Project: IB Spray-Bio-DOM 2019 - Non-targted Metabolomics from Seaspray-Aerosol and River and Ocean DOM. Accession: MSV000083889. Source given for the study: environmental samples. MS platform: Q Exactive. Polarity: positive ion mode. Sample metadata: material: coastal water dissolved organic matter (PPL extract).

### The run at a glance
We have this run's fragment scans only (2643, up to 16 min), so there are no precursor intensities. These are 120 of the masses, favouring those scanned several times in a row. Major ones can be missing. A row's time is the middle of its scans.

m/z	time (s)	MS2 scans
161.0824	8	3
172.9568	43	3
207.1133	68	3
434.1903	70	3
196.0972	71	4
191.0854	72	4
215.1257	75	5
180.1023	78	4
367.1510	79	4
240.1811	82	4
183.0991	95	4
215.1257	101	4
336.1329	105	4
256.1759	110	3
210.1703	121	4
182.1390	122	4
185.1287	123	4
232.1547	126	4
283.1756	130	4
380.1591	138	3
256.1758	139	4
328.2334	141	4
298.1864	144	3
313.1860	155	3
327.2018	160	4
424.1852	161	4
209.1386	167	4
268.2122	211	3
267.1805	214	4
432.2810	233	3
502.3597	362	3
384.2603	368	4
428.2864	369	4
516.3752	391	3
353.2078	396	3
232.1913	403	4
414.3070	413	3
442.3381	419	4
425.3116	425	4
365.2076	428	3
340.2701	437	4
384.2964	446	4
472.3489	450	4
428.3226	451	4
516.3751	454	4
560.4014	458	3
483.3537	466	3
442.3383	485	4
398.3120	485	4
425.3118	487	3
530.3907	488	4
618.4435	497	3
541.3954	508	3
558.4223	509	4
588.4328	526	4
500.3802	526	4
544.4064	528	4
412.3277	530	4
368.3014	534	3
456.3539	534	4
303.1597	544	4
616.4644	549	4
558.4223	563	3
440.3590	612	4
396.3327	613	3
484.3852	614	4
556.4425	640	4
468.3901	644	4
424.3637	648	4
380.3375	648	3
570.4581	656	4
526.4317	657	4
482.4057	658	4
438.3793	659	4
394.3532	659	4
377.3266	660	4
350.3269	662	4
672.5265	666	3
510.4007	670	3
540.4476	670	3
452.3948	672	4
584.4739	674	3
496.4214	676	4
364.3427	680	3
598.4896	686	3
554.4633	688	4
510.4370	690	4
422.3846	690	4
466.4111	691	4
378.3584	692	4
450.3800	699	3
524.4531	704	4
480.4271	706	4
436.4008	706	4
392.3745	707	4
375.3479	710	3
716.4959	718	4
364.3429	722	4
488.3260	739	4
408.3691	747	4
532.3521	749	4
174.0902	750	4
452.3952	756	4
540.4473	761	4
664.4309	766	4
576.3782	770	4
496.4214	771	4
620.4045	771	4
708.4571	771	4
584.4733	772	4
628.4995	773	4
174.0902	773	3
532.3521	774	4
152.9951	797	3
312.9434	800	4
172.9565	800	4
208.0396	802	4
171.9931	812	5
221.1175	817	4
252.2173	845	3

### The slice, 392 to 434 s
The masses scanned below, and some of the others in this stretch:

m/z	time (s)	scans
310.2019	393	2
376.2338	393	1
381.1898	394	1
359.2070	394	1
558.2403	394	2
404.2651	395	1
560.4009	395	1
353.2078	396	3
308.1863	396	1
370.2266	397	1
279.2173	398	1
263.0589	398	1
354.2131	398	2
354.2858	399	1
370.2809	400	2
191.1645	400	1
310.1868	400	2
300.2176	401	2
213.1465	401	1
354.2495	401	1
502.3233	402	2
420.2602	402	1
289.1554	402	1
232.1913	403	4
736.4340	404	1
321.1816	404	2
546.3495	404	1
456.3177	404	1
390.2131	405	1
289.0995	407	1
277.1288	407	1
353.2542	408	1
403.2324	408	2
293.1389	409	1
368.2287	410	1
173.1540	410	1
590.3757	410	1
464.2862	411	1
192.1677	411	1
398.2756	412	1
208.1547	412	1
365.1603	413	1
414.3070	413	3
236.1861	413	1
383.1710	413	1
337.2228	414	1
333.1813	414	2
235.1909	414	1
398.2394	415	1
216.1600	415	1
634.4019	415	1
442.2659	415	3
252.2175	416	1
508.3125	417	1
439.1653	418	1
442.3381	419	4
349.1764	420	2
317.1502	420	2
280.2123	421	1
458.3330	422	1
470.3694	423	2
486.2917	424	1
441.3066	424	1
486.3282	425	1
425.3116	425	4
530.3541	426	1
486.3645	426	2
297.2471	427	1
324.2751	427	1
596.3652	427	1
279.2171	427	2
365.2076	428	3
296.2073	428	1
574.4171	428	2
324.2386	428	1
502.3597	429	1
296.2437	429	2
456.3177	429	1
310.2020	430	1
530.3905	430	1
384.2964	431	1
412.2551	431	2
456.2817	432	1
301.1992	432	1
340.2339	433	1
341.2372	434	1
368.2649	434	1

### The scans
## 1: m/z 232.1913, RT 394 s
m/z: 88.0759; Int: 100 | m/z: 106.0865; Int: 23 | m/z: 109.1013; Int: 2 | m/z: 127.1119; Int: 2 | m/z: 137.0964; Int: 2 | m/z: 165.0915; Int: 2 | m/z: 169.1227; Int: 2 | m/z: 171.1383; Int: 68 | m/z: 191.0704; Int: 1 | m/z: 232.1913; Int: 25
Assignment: Ion C12H26NO3+, likely [M+H]+ of C12H25NO3; structure open.
Ranked candidates for C12H25NO3 [M+H]+:
  0.41 N,N-bis(2-hydroxyethyl)octanamide, CCCCCCCC(=O)N(CCO)CCO
  0.20 2-(2-hydroxyethylamino)ethyl octanoate, CCCCCCCC(=O)OCCNCCO
  0.39 none of these
Annotated peaks:
  88.0759 = C4H10NO+
  106.0865 = C4H12NO2+
  171.1383 = C10H19O2+ loss of C2H7NO
  232.1913 = C12H26NO3+ precursor

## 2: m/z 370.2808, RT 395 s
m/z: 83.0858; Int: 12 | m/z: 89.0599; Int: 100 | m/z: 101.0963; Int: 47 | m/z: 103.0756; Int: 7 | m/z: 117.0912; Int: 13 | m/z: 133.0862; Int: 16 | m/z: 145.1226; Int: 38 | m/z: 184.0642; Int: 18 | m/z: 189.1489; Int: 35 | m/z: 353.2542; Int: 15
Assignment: Ion C17H40NO7+, likely [M+NH4]+ of C17H36O7; structure open. Class: Organooxygen compounds.
Annotated peaks:
  83.0858 = C6H11+
  89.0599 = C4H9O2+
  101.0963 = C6H13O+
  103.0756 = C5H11O2+
  117.0912 = C6H13O2+
  145.1226 = C8H17O2+
  189.1489 = C10H21O3+
  353.2542 = C17H37O7+ loss of NH3

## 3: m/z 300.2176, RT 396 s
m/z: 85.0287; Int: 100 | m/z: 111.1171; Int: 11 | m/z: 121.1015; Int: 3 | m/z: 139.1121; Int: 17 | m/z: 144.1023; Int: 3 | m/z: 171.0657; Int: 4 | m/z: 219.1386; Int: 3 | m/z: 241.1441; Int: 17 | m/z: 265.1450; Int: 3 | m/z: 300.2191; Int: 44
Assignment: acylcarnitine; CAR 9:1; C16H29NO4; [M+H]+.
Annotated peaks:
  85.0287 = C4H5O2+
  111.1171 = C8H15+
  139.1121 = C9H15O+
  241.1441 = C13H21O4+ loss of C3H9N
  300.2191 = C16H30NO4+ precursor

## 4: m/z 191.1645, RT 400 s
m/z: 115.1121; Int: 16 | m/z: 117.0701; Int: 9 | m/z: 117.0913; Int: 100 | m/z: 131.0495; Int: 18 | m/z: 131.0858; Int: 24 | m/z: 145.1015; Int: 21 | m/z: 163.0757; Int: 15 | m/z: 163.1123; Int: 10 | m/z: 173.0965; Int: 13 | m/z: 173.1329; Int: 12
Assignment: Ion C10H23O3+, likely [M+H]+ of C10H22O3; structure open.
Annotated peaks:
  115.1121 = C7H15O+ loss of C3H8O2
  117.0913 = C6H13O2+ loss of C4H10O

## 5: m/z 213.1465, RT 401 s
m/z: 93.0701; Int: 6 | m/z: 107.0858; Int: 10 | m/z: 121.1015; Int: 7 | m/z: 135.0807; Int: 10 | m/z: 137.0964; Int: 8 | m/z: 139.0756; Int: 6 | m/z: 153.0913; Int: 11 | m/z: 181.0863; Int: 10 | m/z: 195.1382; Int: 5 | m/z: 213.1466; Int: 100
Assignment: Elutes with scan 4, and together they fit one molecule, C10H22O3, as [M+H]+ there and [M+Na]+ here. So this ion is probably C10H22NaO3+.

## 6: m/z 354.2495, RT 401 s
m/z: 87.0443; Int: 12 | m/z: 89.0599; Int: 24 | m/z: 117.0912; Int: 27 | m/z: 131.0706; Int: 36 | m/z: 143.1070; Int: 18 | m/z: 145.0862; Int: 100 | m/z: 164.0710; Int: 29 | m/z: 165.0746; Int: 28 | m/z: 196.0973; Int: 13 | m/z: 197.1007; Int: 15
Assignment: Ion formula probably C16H36NO7+.
Annotated peaks:
  87.0443 = C4H7O2+
  89.0599 = C4H9O2+
  117.0912 = C6H13O2+
  131.0706 = C6H11O3+
  143.1070 = C8H15O2+
  145.0862 = C7H13O3+
  164.0710 = C9H10NO2+

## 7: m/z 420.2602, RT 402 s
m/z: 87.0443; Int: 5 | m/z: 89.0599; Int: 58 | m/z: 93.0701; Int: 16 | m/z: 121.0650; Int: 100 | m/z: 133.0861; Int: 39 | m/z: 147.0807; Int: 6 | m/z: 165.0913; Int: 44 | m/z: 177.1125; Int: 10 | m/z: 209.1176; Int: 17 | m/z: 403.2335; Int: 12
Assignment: Likely OCCOCCOCCOCCOCCOCCOCCOc1ccccc1 (C20H34O8, [M+NH4]+). Class: Phenol ethers.
Ranked candidates for C20H34O8 [M+NH4]+:
  0.78 OCCOCCOCCOCCOCCOCCOCCOc1ccccc1
  0.22 none of these
Annotated peaks:
  87.0443 = C4H7O2+
  89.0599 = C4H9O2+
  93.0701 = C7H9+
  121.0650 = C8H9O+
  147.0807 = C10H11O+
  165.0913 = C10H13O2+
  177.1125 = C8H17O4+
  209.1176 = C12H17O3+
  403.2335 = C20H35O8+ loss of NH3

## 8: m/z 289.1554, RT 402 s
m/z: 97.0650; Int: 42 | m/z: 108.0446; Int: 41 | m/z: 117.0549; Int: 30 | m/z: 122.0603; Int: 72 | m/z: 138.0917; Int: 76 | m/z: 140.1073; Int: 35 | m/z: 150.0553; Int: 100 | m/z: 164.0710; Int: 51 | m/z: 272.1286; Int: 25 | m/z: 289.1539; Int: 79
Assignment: Ion formula probably C16H21N2O3+.
Annotated peaks:
  97.0650 = C6H9O+
  108.0446 = C6H6NO+
  117.0549 = C5H9O3+
  122.0603 = C7H8NO+
  138.0917 = C8H12NO+
  140.1073 = C8H14NO+
  150.0553 = C8H8NO2+
  164.0710 = C9H10NO2+
  272.1286 = C16H18NO3+ loss of NH3
  289.1539 = C16H21N2O3+ precursor

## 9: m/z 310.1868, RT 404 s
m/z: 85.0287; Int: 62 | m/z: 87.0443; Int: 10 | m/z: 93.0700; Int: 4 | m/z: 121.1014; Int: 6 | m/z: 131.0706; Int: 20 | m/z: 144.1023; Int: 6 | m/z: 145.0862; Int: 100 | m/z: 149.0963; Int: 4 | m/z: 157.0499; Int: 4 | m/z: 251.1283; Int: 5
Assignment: Ion C13H28NO7+, likely [M+NH4]+ of C13H24O7; structure open.
Ranked candidates for C13H24O7 [M+NH4]+:
  0.23 COC1CC(OC2C(O)CC(O)OC2C)OC(C)C1O
  0.04 COC1CC(O)OC(C)C1OC1CC(O)C(O)C(C)O1 (in silico)
  0.03 COC1CC(O)C(OC2CC(O)C(O)C(C)O2)C(C)O1 (in silico)
  0.70 none of these
Annotated peaks:
  85.0287 = C4H5O2+
  87.0443 = C4H7O2+
  121.1014 = C9H13+
  131.0706 = C6H11O3+
  145.0862 = C7H13O3+

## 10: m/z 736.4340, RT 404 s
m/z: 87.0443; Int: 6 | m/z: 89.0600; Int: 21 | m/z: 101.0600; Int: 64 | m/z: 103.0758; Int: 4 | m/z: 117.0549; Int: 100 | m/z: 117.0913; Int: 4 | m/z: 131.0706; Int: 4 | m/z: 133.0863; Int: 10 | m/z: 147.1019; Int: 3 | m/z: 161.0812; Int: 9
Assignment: Ion C32H66NO17+, likely [M+NH4]+ of C32H62O17; structure open.
Ranked candidates for C32H62O17 [M+NH4]+:
  0.18 CCOC(=O)CCOCCOCCOCCOCCOCCOCCOCCOCCOCCOCCOCCOCCOCC(=O)OC
  0.16 COC(=O)CCOCCOCCOCCOCCOCCOCCOCCOCCOCCOCCOCCOCCOCCC(=O)OC
  0.66 none of these
Annotated peaks:
  87.0443 = C4H7O2+
  89.0600 = C4H9O2+
  101.0600 = C5H9O2+
  103.0758 = C5H11O2+
  117.0549 = C5H9O3+
  131.0706 = C6H11O3+
  161.0812 = C7H13O4+

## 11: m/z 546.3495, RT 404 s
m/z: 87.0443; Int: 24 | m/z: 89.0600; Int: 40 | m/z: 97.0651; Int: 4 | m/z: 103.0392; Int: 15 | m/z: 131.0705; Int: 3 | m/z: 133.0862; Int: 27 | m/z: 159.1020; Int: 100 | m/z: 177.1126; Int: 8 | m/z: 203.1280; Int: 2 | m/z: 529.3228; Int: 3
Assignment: Level 3: related to the [M+NH4]+ ion of undecaethylene glycol, OCCOCCOCCOCCOCCOCCOCCOCCOCCOCCOCCO, with +C2H2 (+26.0157 Da). (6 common, 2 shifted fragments) Ion C24H52NO12+, neutral C24H48O12. The link is tentative.
Annotated peaks:
  87.0443 = C4H7O2+
  89.0600 = C4H9O2+
  131.0705 = C6H11O3+
  159.1020 = C8H15O3+
  177.1126 = C8H17O4+
  203.1280 = C10H19O4+
  529.3228 = C24H49O12+ loss of NH3

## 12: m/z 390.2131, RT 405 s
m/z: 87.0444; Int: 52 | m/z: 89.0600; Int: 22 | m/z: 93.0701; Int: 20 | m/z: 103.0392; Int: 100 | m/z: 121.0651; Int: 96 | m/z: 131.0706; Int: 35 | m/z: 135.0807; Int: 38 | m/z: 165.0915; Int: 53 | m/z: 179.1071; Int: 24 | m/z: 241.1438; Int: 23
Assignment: Tentatively O=C(O)COCCOCCOCCOCCOCCOc1ccccc1 (C18H28O8, [M+NH4]+).
Ranked candidates for C18H28O8 [M+NH4]+:
  0.53 O=C(O)COCCOCCOCCOCCOCCOc1ccccc1
  0.47 none of these
Annotated peaks:
  87.0444 = C4H7O2+
  89.0600 = C4H9O2+
  93.0701 = C7H9+
  103.0392 = C4H7O3+
  121.0651 = C8H9O+
  131.0706 = C6H11O3+
  135.0807 = C9H11O+
  165.0915 = C10H13O2+
  179.1071 = C11H15O2+
  241.1438 = C13H21O4+

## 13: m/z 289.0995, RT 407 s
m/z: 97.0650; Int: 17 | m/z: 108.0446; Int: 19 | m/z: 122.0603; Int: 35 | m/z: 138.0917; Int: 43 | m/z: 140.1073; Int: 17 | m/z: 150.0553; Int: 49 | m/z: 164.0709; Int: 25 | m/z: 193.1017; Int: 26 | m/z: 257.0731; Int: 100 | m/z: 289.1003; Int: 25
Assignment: Mass differences fit CH4O to 257.0731. By mass alone: 138.0917 C8H12NO+, 122.0603 C7H8NO+, 108.0446 C6H6NO+, 97.0650 C6H9O+.

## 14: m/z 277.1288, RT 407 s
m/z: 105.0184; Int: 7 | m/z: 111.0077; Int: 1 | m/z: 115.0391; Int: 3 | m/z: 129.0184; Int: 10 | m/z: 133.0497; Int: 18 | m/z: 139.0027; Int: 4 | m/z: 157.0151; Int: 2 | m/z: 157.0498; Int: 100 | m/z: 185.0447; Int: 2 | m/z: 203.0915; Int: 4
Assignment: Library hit: Triethyl citrate; C12H20O7; [M+H]+; CCOC(=O)CC(O)(CC(=O)OCC)C(=O)OCC. Class: Organic acids and derivatives / Carboxylic acids and derivatives.
Annotated peaks:
  105.0184 = C3H5O4+
  115.0391 = C5H7O3+
  129.0184 = C5H5O4+
  133.0497 = C5H9O4+
  157.0498 = C7H9O4+
  203.0915 = C9H15O5+ loss of C3H6O2

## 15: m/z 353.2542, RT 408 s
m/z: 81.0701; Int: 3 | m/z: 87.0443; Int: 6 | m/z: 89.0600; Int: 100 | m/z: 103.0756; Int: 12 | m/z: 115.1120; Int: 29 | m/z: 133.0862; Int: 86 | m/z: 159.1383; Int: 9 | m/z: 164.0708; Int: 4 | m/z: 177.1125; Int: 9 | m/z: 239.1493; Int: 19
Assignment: Ion C17H37O7+, likely [M+H]+ of C17H36O7; structure open.
Annotated peaks:
  87.0443 = C4H7O2+
  89.0600 = C4H9O2+
  103.0756 = C5H11O2+
  115.1120 = C7H15O+
  159.1383 = C9H19O2+
  177.1125 = C8H17O4+
  239.1493 = C10H23O6+

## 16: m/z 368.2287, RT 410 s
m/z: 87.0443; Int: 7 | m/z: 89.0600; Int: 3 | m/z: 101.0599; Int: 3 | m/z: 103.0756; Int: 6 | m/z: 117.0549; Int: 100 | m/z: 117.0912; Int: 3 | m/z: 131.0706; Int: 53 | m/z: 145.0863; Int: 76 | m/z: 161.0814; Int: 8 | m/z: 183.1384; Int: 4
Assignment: Ion C16H34NO8+, likely [M+NH4]+ of C16H30O8; structure open.
Ranked candidates for C16H30O8 [M+NH4]+:
  0.16 CCOC(=O)CCOCCOCCOCCOCCC(=O)OCC
  0.10 C=CCOCCOCCOCCOCCOCCOCC(=O)OC
  0.06 C=CCOCCOCCOCCOCCOCCOCCC(=O)O
  0.04 C=COCCOCCOCCOCCOCCOCCC(=O)OC
  0.64 none of these
Annotated peaks:
  87.0443 = C4H7O2+
  103.0756 = C5H11O2+
  117.0549 = C5H9O3+
  131.0706 = C6H11O3+
  145.0863 = C7H13O3+
  161.0814 = C7H13O4+
  183.1384 = C11H19O2+

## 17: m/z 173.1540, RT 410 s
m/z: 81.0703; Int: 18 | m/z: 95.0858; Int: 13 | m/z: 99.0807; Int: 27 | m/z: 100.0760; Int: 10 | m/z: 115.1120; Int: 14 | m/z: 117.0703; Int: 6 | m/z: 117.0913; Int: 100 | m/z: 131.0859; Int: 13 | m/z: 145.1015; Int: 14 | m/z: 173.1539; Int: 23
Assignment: Ion C10H21O2+, likely [M+H]+ of C10H20O2; structure open.
Annotated peaks:
  81.0703 = C6H9+
  95.0858 = C7H11+
  99.0807 = C6H11O+ loss of C4H10O
  115.1120 = C7H15O+ loss of C3H6O
  117.0913 = C6H13O2+ loss of C4H8
  173.1539 = C10H21O2+ precursor

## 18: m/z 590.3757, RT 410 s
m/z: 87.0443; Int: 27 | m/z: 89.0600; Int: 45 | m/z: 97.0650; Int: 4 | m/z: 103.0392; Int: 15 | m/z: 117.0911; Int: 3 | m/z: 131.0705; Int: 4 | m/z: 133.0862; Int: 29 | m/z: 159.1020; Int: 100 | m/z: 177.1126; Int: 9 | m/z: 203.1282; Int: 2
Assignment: Ion C26H56NO13+, likely [M+NH4]+ of C26H52O13; structure open. Class: Carboxylic acids and derivatives.
Ranked candidates for C26H52O13 [M+NH4]+:
  0.14 CCCCOC(=O)COCCOCCOCCOCCOCCOCCOCCOCCOCCOCCO (in silico)
  0.86 none of these
Annotated peaks:
  87.0443 = C4H7O2+
  89.0600 = C4H9O2+
  97.0650 = C6H9O+
  103.0392 = C4H7O3+
  159.1020 = C8H15O3+
  177.1126 = C8H17O4+

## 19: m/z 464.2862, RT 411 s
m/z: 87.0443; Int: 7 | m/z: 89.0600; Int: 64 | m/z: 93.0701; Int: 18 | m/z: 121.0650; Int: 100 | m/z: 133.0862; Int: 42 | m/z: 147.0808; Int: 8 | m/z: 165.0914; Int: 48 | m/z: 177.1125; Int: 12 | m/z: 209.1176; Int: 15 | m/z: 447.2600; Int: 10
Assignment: Tentatively OCCOCCOCCOCCOCCOCCOCCOCCOc1ccccc1 (C22H38O9, [M+NH4]+). Class: Phenol ethers.
Ranked candidates for C22H38O9 [M+NH4]+:
  0.68 OCCOCCOCCOCCOCCOCCOCCOCCOc1ccccc1
  0.32 none of these
Annotated peaks:
  87.0443 = C4H7O2+
  89.0600 = C4H9O2+
  93.0701 = C7H9+
  121.0650 = C8H9O+
  147.0808 = C10H11O+
  165.0914 = C10H13O2+
  177.1125 = C8H17O4+
  209.1176 = C12H17O3+
  447.2600 = C22H39O9+ loss of NH3

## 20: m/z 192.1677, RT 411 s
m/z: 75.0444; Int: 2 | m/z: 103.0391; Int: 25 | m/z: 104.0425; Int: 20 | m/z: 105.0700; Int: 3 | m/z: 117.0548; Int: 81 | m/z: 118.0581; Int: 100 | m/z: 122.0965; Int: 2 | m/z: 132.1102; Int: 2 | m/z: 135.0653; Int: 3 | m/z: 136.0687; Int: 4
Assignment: Ion formula probably C10H23O3+. What was isolated is the M+1 isotope of that ion.

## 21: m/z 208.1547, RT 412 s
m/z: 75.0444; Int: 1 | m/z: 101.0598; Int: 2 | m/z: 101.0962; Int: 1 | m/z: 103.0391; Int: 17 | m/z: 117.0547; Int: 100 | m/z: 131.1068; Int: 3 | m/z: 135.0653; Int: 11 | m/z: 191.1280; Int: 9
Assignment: Ion C9H22NO4+, likely [M+NH4]+ of C9H18O4; structure open. Some main peaks are unassigned, so the spectrum may be mixed.

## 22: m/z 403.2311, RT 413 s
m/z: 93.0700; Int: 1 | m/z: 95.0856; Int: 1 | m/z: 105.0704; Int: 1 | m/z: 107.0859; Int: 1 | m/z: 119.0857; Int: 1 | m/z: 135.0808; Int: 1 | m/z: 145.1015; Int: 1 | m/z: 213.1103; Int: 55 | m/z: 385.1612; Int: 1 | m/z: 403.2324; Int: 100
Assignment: Appears at about the same time as scan 21, and together they fit one molecule, C9H18O4, as [M+NH4]+ there and [2M+Na]+ here. The ion is then C18H36NaO8+.
Annotated peaks:
  213.1103 = C9H18NaO4+
  403.2324 = C18H36NaO8+ precursor

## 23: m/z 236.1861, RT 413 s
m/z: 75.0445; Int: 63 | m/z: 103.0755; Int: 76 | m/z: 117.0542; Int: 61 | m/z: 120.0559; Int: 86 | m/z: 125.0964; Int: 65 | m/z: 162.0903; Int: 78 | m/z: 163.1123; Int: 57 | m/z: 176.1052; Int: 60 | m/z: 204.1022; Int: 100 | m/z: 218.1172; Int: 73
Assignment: Ion formula probably C11H26NO4+.

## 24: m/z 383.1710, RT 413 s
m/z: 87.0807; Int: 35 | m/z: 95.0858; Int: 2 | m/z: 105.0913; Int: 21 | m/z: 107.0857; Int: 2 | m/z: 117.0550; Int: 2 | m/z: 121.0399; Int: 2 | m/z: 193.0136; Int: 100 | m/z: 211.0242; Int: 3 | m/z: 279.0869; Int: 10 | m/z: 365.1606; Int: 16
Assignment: Ion formula probably C19H27O8+.
Ranked candidates for C19H26O8 [M+H]+:
  0.09 O=C(O)CC(C(=O)O)=C(CC(=O)OC1CCCC1)CC(=O)OC1CCCC1
  0.07 C=C(C(=O)O)C(CC(=O)OC1CCCC1)(CC(=O)OC1CCCC1)C(=O)O
  0.84 none of these
Annotated peaks:
  87.0807 = C5H11O+
  105.0913 = C5H13O2+
  193.0136 = C9H5O5+
  279.0869 = C14H15O6+
  365.1606 = C19H25O7+ loss of H2O

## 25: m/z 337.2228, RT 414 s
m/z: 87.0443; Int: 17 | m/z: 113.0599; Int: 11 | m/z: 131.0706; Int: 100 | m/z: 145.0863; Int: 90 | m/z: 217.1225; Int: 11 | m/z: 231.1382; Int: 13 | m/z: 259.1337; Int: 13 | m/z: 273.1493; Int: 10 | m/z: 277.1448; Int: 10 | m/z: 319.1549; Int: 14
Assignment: Ion formula probably C16H33O7+. This ion alone may not settle the call.
Annotated peaks:
  87.0443 = C4H7O2+
  113.0599 = C6H9O2+
  131.0706 = C6H11O3+
  145.0863 = C7H13O3+

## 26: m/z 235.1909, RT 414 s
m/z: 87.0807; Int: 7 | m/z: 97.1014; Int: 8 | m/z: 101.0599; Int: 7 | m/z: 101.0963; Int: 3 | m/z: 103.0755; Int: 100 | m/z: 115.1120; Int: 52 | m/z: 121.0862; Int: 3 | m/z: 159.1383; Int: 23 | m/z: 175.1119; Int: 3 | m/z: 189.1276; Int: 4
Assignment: Ion C12H27O4+, likely [M+H]+ of C12H26O4; structure open. Class: Organooxygen compounds.
Annotated peaks:
  87.0807 = C5H11O+
  97.1014 = C7H13+
  101.0599 = C5H9O2+
  103.0755 = C5H11O2+
  115.1120 = C7H15O+
  159.1383 = C9H19O2+ loss of C3H8O2

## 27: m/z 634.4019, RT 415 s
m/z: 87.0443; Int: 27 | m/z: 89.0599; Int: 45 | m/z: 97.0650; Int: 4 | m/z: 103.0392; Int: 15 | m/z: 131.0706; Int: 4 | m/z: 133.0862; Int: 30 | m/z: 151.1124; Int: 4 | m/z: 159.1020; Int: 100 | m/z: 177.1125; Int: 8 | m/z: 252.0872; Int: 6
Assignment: Ion C28H60NO14+, likely [M+NH4]+ of C28H56O14; structure open. Class: Carboxylic acids and derivatives.
Ranked candidates for C28H56O14 [M+NH4]+:
  0.14 CCCCOC(=O)COCCOCCOCCOCCOCCOCCOCCOCCOCCOCCOCCO (in silico)
  0.04 CC(C)(C)OC(=O)COCCOCCOCCOCCOCCOCCOCCOCCOCCOCCOCCO
  0.82 none of these
Annotated peaks:
  87.0443 = C4H7O2+
  89.0599 = C4H9O2+
  97.0650 = C6H9O+
  103.0392 = C4H7O3+
  159.1020 = C8H15O3+
  177.1125 = C8H17O4+
  252.0872 = C12H14NO5+

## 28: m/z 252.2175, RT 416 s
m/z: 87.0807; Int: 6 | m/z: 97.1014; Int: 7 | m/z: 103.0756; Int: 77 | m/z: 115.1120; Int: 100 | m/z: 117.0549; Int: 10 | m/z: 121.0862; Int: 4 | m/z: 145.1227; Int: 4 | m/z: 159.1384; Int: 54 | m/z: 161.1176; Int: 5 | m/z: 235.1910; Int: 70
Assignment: Appears at about the same time as scan 26, and together they fit one molecule, C12H26O4, as [M+H]+ there and [M+NH4]+ here. The ion is then C12H30NO4+.
Annotated peaks:
  87.0807 = C5H11O+
  97.1014 = C7H13+
  103.0756 = C5H11O2+
  115.1120 = C7H15O+
  117.0549 = C5H9O3+
  121.0862 = C5H13O3+
  159.1384 = C9H19O2+
  235.1910 = C12H27O4+ loss of NH3

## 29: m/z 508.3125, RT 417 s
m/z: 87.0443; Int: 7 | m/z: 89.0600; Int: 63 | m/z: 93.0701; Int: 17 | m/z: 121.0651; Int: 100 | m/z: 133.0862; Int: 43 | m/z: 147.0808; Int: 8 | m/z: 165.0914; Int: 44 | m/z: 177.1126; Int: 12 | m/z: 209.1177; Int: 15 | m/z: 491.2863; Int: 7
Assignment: Likely OCCOCCOCCOCCOCCOCCOCCOCCOCCOc1ccccc1 (C24H42O10, [M+NH4]+). Class: Phenol ethers.
Ranked candidates for C24H42O10 [M+NH4]+:
  0.76 OCCOCCOCCOCCOCCOCCOCCOCCOCCOc1ccccc1
  0.24 none of these
Annotated peaks:
  87.0443 = C4H7O2+
  89.0600 = C4H9O2+
  93.0701 = C7H9+
  121.0651 = C8H9O+
  147.0808 = C10H11O+
  165.0914 = C10H13O2+
  177.1126 = C8H17O4+
  209.1177 = C12H17O3+
  491.2863 = C24H43O10+ loss of NH3

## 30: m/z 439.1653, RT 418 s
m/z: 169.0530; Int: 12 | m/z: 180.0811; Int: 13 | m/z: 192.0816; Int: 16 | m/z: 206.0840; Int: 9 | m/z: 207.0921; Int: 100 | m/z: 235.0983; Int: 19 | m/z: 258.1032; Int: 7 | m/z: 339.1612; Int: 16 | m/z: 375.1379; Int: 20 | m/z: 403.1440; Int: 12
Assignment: Ion C22H24ClN6O2+, likely [M+H]+ of C22H23ClN6O2; structure open. Class: Azoles.
Ranked candidates for C22H23ClN6O2 [M+H]+:
  0.16 CCCC(O)c1nc(Cl)c(CO)n1Cc1ccc(-c2ccccc2-c2nn[nH]n2)cc1
  0.14 CC(O)CCc1nc(Cl)c(CO)n1Cc1ccc(-c2ccccc2-c2nn[nH]n2)cc1
  0.70 none of these
Annotated peaks:
  169.0530 = C8H10ClN2+
  180.0811 = C13H10N+
  192.0816 = C14H10N+
  207.0921 = C14H11N2+
  235.0983 = C14H11N4+
  258.1032 = C17H12N3+
  339.1612 = C22H19N4+
  403.1440 = C22H20ClN6+ loss of 2 H2O

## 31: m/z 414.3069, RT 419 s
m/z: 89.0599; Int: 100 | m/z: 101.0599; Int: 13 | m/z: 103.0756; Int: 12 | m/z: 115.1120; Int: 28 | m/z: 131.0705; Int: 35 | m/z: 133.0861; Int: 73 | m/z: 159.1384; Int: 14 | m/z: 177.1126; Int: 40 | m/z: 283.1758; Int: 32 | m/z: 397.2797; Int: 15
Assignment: Ion C19H44NO8+, likely [M+NH4]+ of C19H40O8; structure open. Class: Organooxygen compounds.
Ranked candidates for C19H40O8 [M+NH4]+:
  0.09 CCCCOCC(C)OCCOCCOCCOCCOCCOCCO (in silico)
  0.07 CCCCOCCCOCCOCCOCCOCCOCCOCCO (in silico)
  0.84 none of these
Annotated peaks:
  89.0599 = C4H9O2+
  101.0599 = C5H9O2+
  103.0756 = C5H11O2+
  115.1120 = C7H15O+
  131.0705 = C6H11O3+
  159.1384 = C9H19O2+
  177.1126 = C8H17O4+
  283.1758 = C12H27O7+
  397.2797 = C19H41O8+ loss of NH3

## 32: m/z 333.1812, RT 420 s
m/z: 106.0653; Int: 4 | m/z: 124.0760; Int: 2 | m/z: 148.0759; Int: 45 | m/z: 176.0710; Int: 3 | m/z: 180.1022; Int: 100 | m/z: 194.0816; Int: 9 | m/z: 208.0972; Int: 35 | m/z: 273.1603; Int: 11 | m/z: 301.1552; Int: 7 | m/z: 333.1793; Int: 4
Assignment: Ion C18H25N2O4+, likely [M+H]+ of C18H24N2O4; structure open.
Annotated peaks:
  106.0653 = C7H8N+
  148.0759 = C9H10NO+
  180.1022 = C10H14NO2+
  194.0816 = C10H12NO3+
  208.0972 = C11H14NO3+
  273.1603 = C16H21N2O2+ loss of C2H4O2
  301.1552 = C17H21N2O3+ loss of CH4O
  333.1793 = C18H25N2O4+ precursor

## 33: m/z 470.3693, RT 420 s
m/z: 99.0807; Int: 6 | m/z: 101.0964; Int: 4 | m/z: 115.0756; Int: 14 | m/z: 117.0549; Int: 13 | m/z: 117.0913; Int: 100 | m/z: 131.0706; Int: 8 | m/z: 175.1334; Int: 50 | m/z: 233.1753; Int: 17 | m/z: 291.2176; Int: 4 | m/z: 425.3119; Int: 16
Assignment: Ion C23H52NO8+, likely [M+NH4]+ of C23H48O8; structure open. A better scan would help confirm this.
Ranked candidates for C23H48O8 [M+NH4]+:
  0.19 CCOC(C)COC(C)COC(C)COC(C)COC(C)COC(C)COC(C)CO
  0.18 CCOCC(C)OCC(C)OCC(C)OCC(C)OCC(C)OCC(C)OCC(C)O
  0.63 none of these
Annotated peaks:
  99.0807 = C6H11O+
  115.0756 = C6H11O2+
  117.0549 = C5H9O3+
  117.0913 = C6H13O2+
  131.0706 = C6H11O3+
  175.1334 = C9H19O3+
  233.1753 = C12H25O4+
  425.3119 = C21H45O8+ loss of C2H7N

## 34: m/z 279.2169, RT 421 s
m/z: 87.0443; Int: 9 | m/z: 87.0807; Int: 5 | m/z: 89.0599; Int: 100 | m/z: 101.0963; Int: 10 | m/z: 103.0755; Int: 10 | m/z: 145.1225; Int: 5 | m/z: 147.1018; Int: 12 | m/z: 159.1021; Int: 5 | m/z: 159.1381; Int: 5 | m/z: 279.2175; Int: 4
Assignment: Ion C14H31O5+, likely [M+H]+ of C14H30O5; structure open. Class: Organooxygen compounds.
Annotated peaks:
  87.0443 = C4H7O2+
  87.0807 = C5H11O+
  89.0599 = C4H9O2+
  101.0963 = C6H13O+
  103.0755 = C5H11O2+
  145.1225 = C8H17O2+
  147.1018 = C7H15O3+
  159.1381 = C9H19O2+
  279.2175 = C14H31O5+ precursor

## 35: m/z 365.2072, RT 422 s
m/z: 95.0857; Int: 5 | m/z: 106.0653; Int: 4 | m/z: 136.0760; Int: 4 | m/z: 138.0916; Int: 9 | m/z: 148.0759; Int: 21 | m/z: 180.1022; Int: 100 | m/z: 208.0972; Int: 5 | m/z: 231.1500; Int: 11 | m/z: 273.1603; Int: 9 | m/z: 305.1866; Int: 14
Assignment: Ion C19H29N2O5+, likely [M+H]+ of C19H28N2O5; structure open.
Annotated peaks:
  95.0857 = C7H11+
  106.0653 = C7H8N+
  136.0760 = C8H10NO+
  138.0916 = C8H12NO+
  148.0759 = C9H10NO+
  180.1022 = C10H14NO2+
  208.0972 = C11H14NO3+
  231.1500 = C14H19N2O+
  273.1603 = C16H21N2O2+ loss of C3H8O3
  305.1866 = C17H25N2O3+ loss of C2H4O2

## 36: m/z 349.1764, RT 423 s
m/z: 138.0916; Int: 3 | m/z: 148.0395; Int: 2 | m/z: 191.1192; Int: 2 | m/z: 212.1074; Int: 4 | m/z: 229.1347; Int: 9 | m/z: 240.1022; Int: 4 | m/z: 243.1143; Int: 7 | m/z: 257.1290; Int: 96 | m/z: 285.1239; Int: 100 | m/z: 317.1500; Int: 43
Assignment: Ion C18H25N2O5+, likely [M+H]+ of C18H24N2O5; structure open.
Annotated peaks:
  229.1347 = C14H17N2O+
  257.1290 = C15H17N2O2+ loss of C3H8O3
  285.1239 = C16H17N2O3+
  317.1500 = C17H21N2O4+ loss of CH4O

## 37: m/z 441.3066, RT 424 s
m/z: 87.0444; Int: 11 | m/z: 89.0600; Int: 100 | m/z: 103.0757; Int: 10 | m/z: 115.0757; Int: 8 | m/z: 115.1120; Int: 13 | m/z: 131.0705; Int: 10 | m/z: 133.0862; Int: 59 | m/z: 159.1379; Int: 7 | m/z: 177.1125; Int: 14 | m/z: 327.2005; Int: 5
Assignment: Ion C21H45O9+, likely [M+H]+ of C21H44O9; structure open.
Annotated peaks:
  87.0444 = C4H7O2+
  89.0600 = C4H9O2+
  103.0757 = C5H11O2+
  115.0757 = C6H11O2+
  115.1120 = C7H15O+
  131.0705 = C6H11O3+
  159.1379 = C9H19O2+
  177.1125 = C8H17O4+

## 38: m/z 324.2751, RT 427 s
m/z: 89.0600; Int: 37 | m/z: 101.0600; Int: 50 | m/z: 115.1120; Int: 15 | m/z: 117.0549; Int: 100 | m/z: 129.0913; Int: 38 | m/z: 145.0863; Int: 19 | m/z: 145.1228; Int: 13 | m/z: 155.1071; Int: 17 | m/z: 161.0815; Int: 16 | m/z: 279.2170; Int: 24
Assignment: Mass differences fit C2H7N to 279.2170. By mass alone: 117.0549 C5H9O3+, 115.1120 C7H15O+, 101.0600 C5H9O2+, 89.0600 C4H9O2+.

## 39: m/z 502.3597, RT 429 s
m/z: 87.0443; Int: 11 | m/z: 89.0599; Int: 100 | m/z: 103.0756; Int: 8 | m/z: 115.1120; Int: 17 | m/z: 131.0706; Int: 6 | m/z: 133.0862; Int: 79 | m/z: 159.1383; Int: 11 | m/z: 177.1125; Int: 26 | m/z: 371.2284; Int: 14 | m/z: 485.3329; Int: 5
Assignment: Ion C23H52NO10+, likely [M+NH4]+ of C23H48O10; structure open. Class: Organooxygen compounds.
Ranked candidates for C23H48O10 [M+NH4]+:
  0.34 CCCCCOCCOCCOCCOCCOCCOCCOCCOCCOCCO
  0.15 CC(C)CCOCCOCCOCCOCCOCCOCCOCCOCCOCCO
  0.11 CCC(C)COCCOCCOCCOCCOCCOCCOCCOCCOCCO
  0.40 none of these
Annotated peaks:
  87.0443 = C4H7O2+
  89.0599 = C4H9O2+
  103.0756 = C5H11O2+
  115.1120 = C7H15O+
  131.0706 = C6H11O3+
  159.1383 = C9H19O2+
  177.1125 = C8H17O4+
  371.2284 = C16H35O9+
  485.3329 = C23H49O10+ loss of NH3

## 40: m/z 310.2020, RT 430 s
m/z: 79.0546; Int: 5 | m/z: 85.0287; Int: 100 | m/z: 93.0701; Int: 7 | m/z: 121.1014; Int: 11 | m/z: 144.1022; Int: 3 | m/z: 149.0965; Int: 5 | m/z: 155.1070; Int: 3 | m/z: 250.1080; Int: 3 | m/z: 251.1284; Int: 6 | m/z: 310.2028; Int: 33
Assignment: Lipid: CAR 10:3 (C17H27NO4, [M+H]+).
Annotated peaks:
  79.0546 = C6H7+
  85.0287 = C4H5O2+
  93.0701 = C7H9+
  121.1014 = C9H13+
  149.0965 = C10H13O+
  251.1284 = C14H19O4+ loss of C3H9N
  310.2028 = C17H28NO4+ precursor

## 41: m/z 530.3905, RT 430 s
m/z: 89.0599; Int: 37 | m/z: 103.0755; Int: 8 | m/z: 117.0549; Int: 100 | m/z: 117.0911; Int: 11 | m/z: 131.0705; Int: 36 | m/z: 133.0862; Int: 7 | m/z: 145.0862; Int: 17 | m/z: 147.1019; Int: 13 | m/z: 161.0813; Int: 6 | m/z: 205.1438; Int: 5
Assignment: Ion C25H56NO10+, likely [M+NH4]+ of C25H52O10; structure open.
Annotated peaks:
  89.0599 = C4H9O2+
  103.0755 = C5H11O2+
  117.0549 = C5H9O3+
  117.0911 = C6H13O2+
  131.0705 = C6H11O3+
  145.0862 = C7H13O3+
  147.1019 = C7H15O3+
  161.0813 = C7H13O4+
  205.1438 = C10H21O4+

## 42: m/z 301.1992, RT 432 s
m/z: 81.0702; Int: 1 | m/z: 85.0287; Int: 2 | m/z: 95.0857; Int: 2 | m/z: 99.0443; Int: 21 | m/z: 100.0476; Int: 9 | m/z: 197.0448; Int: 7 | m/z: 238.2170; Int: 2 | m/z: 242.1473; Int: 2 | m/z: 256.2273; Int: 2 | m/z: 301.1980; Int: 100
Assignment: Appears at about the same time as scan 34, and together they fit one molecule, C14H30O5, as [M+H]+ there and [M+Na]+ here. So this ion is probably C14H30NaO5+.
Annotated peaks:
  81.0702 = C6H9+
  85.0287 = C4H5O2+
  95.0857 = C7H11+
  99.0443 = C5H7O2+
  301.1980 = C14H30NaO5+ precursor

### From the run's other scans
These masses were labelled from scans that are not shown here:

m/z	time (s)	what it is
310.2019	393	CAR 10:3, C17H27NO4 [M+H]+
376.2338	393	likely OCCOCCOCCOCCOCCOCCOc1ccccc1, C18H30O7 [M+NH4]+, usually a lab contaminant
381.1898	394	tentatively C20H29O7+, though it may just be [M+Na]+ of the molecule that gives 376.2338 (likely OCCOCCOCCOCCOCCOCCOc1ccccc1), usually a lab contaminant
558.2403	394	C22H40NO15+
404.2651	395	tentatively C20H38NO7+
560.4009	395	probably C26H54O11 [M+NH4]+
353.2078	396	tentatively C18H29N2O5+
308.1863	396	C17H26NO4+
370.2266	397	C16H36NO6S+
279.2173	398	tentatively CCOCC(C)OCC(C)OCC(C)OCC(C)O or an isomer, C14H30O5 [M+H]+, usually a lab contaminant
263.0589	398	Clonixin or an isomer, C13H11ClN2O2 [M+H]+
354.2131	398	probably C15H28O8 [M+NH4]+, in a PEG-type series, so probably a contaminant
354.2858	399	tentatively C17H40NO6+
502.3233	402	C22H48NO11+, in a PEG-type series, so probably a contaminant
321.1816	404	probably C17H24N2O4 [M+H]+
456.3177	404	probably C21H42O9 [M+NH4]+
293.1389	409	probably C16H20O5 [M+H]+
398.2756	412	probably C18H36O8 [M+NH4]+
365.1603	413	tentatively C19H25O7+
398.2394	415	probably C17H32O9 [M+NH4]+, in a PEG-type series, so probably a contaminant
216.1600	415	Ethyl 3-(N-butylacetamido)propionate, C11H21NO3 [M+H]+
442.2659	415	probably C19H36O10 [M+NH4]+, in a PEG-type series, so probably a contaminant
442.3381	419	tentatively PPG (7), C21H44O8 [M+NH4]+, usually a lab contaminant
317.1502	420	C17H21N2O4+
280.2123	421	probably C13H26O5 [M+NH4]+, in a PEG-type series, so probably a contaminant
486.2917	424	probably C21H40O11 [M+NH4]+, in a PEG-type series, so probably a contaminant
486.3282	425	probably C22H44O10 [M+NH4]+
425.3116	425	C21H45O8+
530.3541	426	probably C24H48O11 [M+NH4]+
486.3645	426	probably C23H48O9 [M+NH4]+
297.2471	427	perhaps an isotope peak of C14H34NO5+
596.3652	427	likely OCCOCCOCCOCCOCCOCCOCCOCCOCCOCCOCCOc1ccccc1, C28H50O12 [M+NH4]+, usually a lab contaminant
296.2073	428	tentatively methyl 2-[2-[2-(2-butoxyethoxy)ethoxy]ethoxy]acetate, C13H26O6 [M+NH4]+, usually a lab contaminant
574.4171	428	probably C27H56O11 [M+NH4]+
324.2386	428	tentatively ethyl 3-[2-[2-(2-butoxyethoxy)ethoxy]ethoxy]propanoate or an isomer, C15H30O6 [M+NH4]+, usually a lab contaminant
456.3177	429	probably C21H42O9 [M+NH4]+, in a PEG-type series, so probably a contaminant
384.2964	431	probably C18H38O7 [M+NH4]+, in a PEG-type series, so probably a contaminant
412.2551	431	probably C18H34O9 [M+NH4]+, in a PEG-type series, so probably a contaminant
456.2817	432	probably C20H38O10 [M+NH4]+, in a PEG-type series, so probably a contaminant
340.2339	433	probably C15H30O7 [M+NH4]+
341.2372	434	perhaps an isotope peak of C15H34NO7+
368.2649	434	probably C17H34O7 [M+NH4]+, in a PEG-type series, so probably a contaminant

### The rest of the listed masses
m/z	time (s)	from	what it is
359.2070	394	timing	probably [M+H]+ of the molecule that gives 376.2338 (likely OCCOCCOCCOCCOCCOCCOc1ccccc1), usually a lab contaminant
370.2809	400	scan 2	probably C17H36O7 [M+NH4]+, in a PEG-type series, so probably a contaminant
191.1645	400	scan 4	probably C10H22O3 [M+H]+, in a PEG-type series, so probably a contaminant
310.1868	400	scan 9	probably C13H24O7 [M+NH4]+, in a PEG-type series, so probably a contaminant
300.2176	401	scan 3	CAR 9:1, C16H29NO4 [M+H]+
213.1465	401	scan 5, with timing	probably [M+Na]+ of the molecule that gives 191.1645 (C10H22O3), in a PEG-type series, so probably a contaminant
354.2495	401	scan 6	tentatively C16H36NO7+
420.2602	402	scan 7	likely OCCOCCOCCOCCOCCOCCOCCOc1ccccc1, C20H34O8 [M+NH4]+, usually a lab contaminant
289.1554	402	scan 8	tentatively C16H21N2O3+
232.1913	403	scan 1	probably C12H25NO3 [M+H]+
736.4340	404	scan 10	probably C32H62O17 [M+NH4]+
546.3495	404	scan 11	probably C24H48O12 [M+NH4]+, in a PEG-type series, so probably a contaminant
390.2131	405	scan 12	tentatively O=C(O)COCCOCCOCCOCCOCCOc1ccccc1, C18H28O8 [M+NH4]+, usually a lab contaminant
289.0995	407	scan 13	unlabelled
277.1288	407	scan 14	putatively Triethyl citrate, C12H20O7 [M+H]+, usually a lab contaminant
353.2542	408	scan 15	probably C17H36O7 [M+H]+
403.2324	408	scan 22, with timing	probably [2M+Na]+ of the molecule that gives 208.1547 (C9H18O4)
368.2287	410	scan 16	probably C16H30O8 [M+NH4]+, in a PEG-type series, so probably a contaminant
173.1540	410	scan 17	probably C10H20O2 [M+H]+
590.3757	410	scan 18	probably C26H52O13 [M+NH4]+, in a PEG-type series, so probably a contaminant
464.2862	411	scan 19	tentatively OCCOCCOCCOCCOCCOCCOCCOCCOc1ccccc1, C22H38O9 [M+NH4]+, usually a lab contaminant
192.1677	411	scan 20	perhaps an isotope peak of C10H23O3+
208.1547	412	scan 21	probably C9H18O4 [M+NH4]+ (the spectrum may be mixed)
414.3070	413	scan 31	probably C19H40O8 [M+NH4]+, in a PEG-type series, so probably a contaminant
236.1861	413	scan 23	tentatively C11H26NO4+, in a PEG-type series, so probably a contaminant
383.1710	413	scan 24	tentatively C19H27O8+
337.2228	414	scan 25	tentatively C16H33O7+
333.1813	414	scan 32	probably C18H24N2O4 [M+H]+
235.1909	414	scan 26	probably C12H26O4 [M+H]+, in a PEG-type series, so probably a contaminant
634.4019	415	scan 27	probably C28H56O14 [M+NH4]+, in a PEG-type series, so probably a contaminant
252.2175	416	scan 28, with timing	probably [M+NH4]+ of the molecule that gives 235.1909 (C12H26O4), in a PEG-type series, so probably a contaminant
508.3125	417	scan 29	likely OCCOCCOCCOCCOCCOCCOCCOCCOCCOc1ccccc1, C24H42O10 [M+NH4]+, usually a lab contaminant
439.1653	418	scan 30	probably C22H23ClN6O2 [M+H]+
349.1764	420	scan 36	probably C18H24N2O5 [M+H]+
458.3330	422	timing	probably [M+NH4]+ of the molecule that gives 441.3066 (C21H44O9)
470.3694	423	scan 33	probably C23H48O8 [M+NH4]+
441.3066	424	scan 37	probably C21H44O9 [M+H]+
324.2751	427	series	likely a PEG-type polymer or detergent, one of a series 44.026 Da apart in neutral mass
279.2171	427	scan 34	probably C14H30O5 [M+H]+, in a PEG-type series, so probably a contaminant
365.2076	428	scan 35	probably C19H28N2O5 [M+H]+
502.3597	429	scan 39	probably C23H48O10 [M+NH4]+, in a PEG-type series, so probably a contaminant
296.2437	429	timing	probably [M+NH4]+ of the molecule that gives 279.2171 (C14H30O5), in a PEG-type series, so probably a contaminant
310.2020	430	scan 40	CAR 10:3, C17H27NO4 [M+H]+
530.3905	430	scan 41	probably C25H52O10 [M+NH4]+
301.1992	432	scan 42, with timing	probably [M+Na]+ of the molecule that gives 279.2171 (C14H30O5), in a PEG-type series, so probably a contaminant

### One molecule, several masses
- At 393 s, 2 masses probably come from one molecule, likely OCCOCCOCCOCCOCCOCCOc1ccccc1 (C18H30O7), usually a lab contaminant: 376.2338 [M+NH4]+ and 359.2070 [M+H]+.
- At 400 s, 2 masses probably come from one molecule, C10H22O3, in a PEG-type series, so probably a contaminant: 191.1645 [M+H]+ and 213.1465 [M+Na]+.
- At 412 s, 2 masses probably come from one molecule, C9H18O4: 208.1547 [M+NH4]+ and 403.2324 [2M+Na]+.
- At 414 s, 2 masses probably come from one molecule, C12H26O4, in a PEG-type series, so probably a contaminant: 235.1909 [M+H]+ and 252.2175 [M+NH4]+.
- At 424 s, 2 masses probably come from one molecule, C21H44O9: 441.3066 [M+H]+ and 458.3330 [M+NH4]+.
- At 427 s, 3 masses probably come from one molecule, C14H30O5, in a PEG-type series, so probably a contaminant: 279.2171 [M+H]+, 301.1992 [M+Na]+ and 296.2437 [M+NH4]+.